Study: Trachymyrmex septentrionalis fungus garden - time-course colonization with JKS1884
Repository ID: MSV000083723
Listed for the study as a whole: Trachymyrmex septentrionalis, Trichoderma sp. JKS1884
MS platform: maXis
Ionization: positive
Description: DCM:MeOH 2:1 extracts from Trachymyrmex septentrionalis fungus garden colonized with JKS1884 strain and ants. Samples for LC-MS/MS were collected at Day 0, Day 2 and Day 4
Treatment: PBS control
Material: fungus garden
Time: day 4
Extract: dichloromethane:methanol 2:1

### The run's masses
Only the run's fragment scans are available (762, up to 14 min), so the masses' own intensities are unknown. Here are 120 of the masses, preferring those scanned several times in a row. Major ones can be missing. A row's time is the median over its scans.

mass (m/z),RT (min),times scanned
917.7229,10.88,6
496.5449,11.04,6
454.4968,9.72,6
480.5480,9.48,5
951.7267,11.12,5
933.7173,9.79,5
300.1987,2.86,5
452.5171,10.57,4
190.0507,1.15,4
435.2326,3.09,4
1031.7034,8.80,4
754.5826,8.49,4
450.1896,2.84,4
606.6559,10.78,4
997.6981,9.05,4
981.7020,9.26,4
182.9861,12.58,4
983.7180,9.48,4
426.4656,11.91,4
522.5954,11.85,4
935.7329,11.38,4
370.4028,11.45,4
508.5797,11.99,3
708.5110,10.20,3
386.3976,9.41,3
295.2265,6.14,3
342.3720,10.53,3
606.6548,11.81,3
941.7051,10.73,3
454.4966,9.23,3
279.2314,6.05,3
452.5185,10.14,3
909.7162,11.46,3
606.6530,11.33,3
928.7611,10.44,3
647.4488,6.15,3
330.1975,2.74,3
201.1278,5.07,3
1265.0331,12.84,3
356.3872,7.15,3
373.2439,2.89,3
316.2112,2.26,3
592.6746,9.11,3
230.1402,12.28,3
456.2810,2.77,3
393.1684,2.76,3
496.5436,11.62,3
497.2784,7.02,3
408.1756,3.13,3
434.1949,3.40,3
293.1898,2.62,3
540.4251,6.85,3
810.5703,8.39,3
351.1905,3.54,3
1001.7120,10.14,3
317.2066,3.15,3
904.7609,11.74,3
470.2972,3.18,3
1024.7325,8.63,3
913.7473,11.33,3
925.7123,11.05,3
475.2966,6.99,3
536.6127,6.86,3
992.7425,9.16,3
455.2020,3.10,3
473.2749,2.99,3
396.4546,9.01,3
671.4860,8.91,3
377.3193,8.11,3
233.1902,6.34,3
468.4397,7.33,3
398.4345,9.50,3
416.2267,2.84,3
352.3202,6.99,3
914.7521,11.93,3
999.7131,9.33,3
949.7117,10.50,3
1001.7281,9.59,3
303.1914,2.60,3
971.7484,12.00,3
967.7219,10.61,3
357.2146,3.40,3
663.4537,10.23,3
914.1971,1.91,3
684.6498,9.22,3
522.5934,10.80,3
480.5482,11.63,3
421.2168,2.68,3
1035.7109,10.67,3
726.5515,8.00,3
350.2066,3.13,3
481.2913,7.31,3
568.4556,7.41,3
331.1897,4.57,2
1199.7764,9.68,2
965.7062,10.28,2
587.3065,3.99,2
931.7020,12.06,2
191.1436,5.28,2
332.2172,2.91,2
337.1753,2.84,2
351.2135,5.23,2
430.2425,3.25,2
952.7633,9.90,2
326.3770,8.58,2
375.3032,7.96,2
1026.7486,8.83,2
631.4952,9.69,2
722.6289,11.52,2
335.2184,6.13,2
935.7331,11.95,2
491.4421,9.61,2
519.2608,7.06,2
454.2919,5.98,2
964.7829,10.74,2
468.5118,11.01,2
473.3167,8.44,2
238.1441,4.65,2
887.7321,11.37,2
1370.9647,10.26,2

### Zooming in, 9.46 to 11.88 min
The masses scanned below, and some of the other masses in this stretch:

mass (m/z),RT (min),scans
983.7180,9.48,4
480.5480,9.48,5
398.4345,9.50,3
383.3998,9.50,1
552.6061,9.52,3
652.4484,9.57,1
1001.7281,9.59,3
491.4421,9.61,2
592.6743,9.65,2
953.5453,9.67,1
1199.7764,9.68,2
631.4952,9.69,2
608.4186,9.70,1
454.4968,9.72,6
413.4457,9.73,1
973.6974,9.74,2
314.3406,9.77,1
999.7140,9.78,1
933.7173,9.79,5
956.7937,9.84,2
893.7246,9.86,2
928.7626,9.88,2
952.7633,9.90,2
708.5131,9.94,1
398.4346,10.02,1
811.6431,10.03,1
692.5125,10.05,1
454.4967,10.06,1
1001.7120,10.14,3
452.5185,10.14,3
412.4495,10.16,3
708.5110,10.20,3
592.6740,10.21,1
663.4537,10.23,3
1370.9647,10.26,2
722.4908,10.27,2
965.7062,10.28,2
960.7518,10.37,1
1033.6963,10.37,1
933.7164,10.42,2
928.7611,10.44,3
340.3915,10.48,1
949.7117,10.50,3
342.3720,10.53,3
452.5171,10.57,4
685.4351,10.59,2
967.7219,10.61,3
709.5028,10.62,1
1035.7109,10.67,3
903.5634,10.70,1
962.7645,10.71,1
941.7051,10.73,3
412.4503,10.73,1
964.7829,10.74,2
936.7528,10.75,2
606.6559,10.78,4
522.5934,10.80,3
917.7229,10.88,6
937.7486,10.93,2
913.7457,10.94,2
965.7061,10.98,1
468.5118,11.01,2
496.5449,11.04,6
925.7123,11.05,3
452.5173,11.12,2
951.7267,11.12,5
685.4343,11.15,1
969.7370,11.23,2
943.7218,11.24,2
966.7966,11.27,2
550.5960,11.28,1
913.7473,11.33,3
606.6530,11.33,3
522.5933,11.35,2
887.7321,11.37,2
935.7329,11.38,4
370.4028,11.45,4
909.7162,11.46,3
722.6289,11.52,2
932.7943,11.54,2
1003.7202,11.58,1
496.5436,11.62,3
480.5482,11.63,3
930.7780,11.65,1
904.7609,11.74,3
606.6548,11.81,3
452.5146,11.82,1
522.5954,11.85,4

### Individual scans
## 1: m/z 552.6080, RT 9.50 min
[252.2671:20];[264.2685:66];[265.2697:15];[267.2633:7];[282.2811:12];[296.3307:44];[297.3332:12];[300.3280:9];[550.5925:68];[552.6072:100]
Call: Tentative composition C37H78NO+. This scan alone may not settle the call.

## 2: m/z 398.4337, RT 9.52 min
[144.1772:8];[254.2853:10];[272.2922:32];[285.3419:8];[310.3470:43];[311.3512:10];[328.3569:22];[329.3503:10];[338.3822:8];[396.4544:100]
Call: Tentative composition C26H56NO+.

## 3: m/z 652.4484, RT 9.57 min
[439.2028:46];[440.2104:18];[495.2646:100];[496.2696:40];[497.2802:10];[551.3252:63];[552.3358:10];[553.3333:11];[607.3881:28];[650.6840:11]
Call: Unassigned.

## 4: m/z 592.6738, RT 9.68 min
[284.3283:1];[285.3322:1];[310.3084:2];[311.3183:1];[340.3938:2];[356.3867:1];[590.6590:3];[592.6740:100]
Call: Tentative composition C41H86N+. This scan alone may not settle the call.

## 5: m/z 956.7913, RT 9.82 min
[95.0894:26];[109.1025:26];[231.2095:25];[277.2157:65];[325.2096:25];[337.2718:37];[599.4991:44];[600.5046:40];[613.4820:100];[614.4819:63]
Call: Fragments with one fitting formula: 109.1025 C8H13+.

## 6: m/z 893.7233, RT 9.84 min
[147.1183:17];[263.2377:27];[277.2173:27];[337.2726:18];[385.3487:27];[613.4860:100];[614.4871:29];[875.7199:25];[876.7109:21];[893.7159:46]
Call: Precursor loses H2O to 875.7199. Fragments with one fitting formula: 147.1183 C11H15+.

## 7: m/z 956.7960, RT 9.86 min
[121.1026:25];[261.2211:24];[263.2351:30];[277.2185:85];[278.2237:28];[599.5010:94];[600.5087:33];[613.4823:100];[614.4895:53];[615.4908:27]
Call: Fragments with one fitting formula: 121.1026 C9H13+.

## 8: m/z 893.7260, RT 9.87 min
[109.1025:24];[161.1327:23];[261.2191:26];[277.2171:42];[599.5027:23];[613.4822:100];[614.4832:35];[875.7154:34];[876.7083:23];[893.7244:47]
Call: Precursor loses NH3 to 876.7083. Fragments with one fitting formula: 161.1327 C12H17+, 109.1025 C8H13+.

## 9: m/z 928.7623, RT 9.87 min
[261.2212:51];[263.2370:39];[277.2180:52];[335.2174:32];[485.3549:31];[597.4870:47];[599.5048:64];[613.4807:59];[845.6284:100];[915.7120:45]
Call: Unknown.

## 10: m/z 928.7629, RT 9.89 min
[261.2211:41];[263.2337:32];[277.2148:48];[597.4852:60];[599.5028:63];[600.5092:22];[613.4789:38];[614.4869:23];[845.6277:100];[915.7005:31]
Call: Unknown.

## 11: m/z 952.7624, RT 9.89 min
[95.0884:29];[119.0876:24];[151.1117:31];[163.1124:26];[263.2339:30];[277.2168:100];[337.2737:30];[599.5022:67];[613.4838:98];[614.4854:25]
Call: No annotation.

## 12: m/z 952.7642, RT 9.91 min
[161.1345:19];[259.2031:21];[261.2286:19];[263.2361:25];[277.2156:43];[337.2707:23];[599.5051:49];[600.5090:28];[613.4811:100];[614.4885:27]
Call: No confident match or formula.

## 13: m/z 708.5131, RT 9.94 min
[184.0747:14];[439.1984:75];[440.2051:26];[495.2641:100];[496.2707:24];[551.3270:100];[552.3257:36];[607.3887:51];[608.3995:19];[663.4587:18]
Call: Precursor loses C2H7N to 663.4587. Candidate ion formulas, none certain: C37H75NO9P+ 0.18.

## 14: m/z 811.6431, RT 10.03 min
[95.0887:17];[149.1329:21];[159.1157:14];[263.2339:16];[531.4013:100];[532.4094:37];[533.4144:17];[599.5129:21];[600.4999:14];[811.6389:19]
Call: Fragments with one fitting formula: 149.1329 C11H17+.

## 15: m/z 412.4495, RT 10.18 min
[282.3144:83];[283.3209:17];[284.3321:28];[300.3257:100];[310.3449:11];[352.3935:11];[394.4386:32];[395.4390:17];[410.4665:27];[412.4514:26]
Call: The ion is C27H58NO+. This scan alone may not settle the call.

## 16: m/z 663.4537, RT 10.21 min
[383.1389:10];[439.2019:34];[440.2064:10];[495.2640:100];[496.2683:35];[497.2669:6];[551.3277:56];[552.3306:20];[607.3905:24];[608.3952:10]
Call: Tentative composition C42H64O4P+. Another ion of the same compound would help confirm this.

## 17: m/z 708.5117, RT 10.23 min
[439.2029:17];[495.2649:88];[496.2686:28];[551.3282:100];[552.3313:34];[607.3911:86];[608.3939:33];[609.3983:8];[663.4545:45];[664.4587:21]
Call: Candidate ion formulas, none certain: C37H75NO9P+ 0.13.

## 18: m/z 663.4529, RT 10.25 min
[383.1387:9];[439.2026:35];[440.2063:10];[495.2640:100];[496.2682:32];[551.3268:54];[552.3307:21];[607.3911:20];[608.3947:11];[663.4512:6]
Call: Tentative composition C42H64O4P+. Another ion of the same compound would help confirm this.

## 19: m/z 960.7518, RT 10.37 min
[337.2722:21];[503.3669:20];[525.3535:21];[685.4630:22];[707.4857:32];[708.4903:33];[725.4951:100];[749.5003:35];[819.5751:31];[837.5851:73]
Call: Unknown.

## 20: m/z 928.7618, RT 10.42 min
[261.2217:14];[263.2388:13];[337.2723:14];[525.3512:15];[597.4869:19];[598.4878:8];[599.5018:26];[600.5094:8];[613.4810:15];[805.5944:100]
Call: Tentative composition C57H102NO8+. The call may need more than this one scan. Much of the strong signal is not assigned to this ion.

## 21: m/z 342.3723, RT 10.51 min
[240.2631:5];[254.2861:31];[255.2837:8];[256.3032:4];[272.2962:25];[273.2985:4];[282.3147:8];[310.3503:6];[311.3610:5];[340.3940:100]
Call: Tentative composition C22H48NO+. The call may need more than this one scan. Much of the strong signal is not assigned to this ion.

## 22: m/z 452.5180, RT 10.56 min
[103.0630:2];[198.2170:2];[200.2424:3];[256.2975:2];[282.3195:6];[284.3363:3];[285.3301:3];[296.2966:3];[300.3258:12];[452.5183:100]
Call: Tentative composition C31H66N+.

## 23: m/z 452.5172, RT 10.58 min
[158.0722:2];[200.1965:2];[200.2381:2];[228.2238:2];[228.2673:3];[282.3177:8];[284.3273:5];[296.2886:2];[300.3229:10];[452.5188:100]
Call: Tentative composition C31H66N+. This scan alone may not settle the call.

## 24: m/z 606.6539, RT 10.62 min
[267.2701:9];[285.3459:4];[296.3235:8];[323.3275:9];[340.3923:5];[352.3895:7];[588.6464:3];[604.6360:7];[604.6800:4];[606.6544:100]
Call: Precursor loses H2O to 588.6464.

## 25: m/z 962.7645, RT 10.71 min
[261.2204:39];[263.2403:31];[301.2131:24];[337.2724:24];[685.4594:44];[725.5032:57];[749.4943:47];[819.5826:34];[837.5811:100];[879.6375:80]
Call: Unknown.

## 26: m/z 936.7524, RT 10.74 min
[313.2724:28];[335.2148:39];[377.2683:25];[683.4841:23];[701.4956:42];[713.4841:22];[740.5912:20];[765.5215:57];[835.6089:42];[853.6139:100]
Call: Unknown.

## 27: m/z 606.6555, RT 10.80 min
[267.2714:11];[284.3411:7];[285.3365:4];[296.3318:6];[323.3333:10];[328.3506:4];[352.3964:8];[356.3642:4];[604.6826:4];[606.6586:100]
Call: Candidate ion formulas, none certain: C41H84NO+ 0.33.

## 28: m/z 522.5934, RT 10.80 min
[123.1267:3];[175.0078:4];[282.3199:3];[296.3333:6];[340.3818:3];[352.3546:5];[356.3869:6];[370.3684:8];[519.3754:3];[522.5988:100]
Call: Tentative composition C36H76N+. This scan alone may not settle the call.

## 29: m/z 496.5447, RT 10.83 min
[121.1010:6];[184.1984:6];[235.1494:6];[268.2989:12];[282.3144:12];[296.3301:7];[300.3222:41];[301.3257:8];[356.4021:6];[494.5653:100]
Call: Tentative composition C33H70NO+. This scan alone may not settle the call. Much of the strong signal is not assigned to this ion.

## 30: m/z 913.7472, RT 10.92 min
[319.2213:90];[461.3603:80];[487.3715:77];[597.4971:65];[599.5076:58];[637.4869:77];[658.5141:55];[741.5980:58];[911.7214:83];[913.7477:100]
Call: Unknown.

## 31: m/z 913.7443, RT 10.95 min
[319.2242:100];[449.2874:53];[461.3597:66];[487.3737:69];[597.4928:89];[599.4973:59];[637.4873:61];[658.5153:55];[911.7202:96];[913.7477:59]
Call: Unassigned.

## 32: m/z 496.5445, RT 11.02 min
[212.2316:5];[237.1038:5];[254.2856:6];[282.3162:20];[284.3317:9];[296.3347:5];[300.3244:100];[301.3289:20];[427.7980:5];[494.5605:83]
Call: Tentative composition C33H70NO+. This scan alone may not settle the call.

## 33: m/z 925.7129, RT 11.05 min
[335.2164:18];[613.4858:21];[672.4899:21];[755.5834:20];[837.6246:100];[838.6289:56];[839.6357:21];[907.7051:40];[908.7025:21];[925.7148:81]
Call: Tentative composition C55H98NaO9+.
Annotated peaks: 907.7051 C55H96NaO8+ (H2O lost); 839.6357 C50H88NaO8+ (C5H10O lost); 838.6289 C50H87NaO8+•; 837.6246 C50H86NaO8+ (C5H12O lost)

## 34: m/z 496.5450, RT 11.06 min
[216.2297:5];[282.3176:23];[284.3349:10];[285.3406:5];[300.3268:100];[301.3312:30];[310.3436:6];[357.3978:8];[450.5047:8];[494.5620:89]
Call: The ion is C33H70NO+.

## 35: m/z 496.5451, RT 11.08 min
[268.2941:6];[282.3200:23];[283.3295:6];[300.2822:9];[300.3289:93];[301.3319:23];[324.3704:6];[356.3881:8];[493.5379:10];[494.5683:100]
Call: Tentative composition C33H70NO+. This scan alone may not settle the call.

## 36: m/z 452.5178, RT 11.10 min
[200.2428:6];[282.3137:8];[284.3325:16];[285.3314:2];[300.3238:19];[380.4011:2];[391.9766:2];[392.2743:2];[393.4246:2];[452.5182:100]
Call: Tentative composition C31H66N+.

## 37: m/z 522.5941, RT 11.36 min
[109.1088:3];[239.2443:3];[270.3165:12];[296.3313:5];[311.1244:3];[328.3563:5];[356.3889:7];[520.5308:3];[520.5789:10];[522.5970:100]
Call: Tentative composition C36H76N+.

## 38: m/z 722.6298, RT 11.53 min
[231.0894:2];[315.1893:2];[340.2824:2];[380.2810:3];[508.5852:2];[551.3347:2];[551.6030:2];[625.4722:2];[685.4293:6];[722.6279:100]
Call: Tentative composition C42H85NNaO6+. Another ion of the same compound would help confirm this.

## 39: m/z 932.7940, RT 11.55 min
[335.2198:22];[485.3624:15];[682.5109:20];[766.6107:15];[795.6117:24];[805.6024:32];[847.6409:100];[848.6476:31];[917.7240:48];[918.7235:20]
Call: Tentative composition C57H106NO8+. The call may need more than this one scan. Much of the strong signal is not assigned to this ion.

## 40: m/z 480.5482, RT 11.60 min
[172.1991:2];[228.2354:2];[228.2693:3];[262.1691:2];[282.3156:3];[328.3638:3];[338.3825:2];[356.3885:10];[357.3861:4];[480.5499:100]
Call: Tentative composition C33H70N+. This scan alone may not settle the call.

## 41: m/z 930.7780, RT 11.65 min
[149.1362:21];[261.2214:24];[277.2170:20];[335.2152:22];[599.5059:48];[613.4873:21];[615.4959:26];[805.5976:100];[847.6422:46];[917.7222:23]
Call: Unassigned.

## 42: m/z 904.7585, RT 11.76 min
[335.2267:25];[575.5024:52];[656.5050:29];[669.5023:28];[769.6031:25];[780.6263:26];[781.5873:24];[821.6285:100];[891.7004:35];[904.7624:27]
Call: No confident match or formula.

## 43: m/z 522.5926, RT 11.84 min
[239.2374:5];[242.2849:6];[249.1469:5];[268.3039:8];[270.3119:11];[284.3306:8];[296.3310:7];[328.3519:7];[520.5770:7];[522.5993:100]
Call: Tentative composition C36H76N+. This scan alone may not settle the call.

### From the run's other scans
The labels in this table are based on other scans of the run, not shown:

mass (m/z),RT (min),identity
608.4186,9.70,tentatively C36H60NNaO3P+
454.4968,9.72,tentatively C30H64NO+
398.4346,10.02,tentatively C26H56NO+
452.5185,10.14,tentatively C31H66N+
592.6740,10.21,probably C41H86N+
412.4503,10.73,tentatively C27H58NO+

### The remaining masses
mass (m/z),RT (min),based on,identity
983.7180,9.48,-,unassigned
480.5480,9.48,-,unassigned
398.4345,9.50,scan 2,tentatively C26H56NO+
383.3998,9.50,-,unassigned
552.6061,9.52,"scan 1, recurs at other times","tentatively C37H78NO+ (perhaps background, or a peak's tail)"
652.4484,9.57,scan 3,unassigned
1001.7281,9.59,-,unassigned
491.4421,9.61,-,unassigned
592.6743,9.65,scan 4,tentatively C41H86N+
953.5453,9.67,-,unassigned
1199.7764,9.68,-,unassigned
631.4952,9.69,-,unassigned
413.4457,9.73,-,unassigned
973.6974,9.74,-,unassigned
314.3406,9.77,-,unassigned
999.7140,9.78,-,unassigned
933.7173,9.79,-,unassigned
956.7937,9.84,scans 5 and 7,unassigned
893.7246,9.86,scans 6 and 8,unassigned
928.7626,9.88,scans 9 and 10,unassigned
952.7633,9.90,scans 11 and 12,unassigned
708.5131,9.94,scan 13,unassigned
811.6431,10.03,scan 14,unassigned
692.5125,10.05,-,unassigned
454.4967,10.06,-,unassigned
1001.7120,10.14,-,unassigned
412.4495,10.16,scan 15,probably C27H58NO+
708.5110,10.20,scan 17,unassigned
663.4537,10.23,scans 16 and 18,tentatively C42H64O4P+
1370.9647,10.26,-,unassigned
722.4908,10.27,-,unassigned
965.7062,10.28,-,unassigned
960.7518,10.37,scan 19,unassigned
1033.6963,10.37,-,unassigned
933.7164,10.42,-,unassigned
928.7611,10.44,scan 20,tentatively C57H102NO8+ (the spectrum may be mixed)
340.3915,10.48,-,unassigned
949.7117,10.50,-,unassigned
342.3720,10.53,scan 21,tentatively C22H48NO+ (the spectrum may be mixed)
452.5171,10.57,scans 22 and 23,tentatively C31H66N+
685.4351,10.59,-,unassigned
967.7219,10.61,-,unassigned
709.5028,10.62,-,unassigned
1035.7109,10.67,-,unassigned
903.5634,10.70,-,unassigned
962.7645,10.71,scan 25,unassigned
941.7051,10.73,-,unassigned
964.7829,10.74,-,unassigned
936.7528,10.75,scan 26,unassigned
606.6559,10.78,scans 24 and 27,unassigned
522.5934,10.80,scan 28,tentatively C36H76N+
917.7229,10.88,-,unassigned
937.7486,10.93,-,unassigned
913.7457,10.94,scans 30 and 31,unassigned
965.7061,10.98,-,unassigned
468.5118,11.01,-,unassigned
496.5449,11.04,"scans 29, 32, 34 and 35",tentatively C33H70NO+ (the spectrum may be mixed)
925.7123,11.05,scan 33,tentatively C55H98NaO9+
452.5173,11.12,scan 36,tentatively C31H66N+
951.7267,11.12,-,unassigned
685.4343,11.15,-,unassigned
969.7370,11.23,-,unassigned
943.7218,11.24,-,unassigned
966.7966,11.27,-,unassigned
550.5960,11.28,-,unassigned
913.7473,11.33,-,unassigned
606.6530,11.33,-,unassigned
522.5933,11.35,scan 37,tentatively C36H76N+
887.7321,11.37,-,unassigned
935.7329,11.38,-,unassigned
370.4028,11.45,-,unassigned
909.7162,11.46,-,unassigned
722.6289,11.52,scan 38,tentatively C42H85NNaO6+
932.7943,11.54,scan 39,tentatively C57H106NO8+ (the spectrum may be mixed)
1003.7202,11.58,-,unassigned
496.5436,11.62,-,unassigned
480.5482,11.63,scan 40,tentatively C33H70N+
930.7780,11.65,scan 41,unassigned
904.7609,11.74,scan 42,unassigned
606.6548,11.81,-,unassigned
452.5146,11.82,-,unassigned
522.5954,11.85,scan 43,tentatively C36H76N+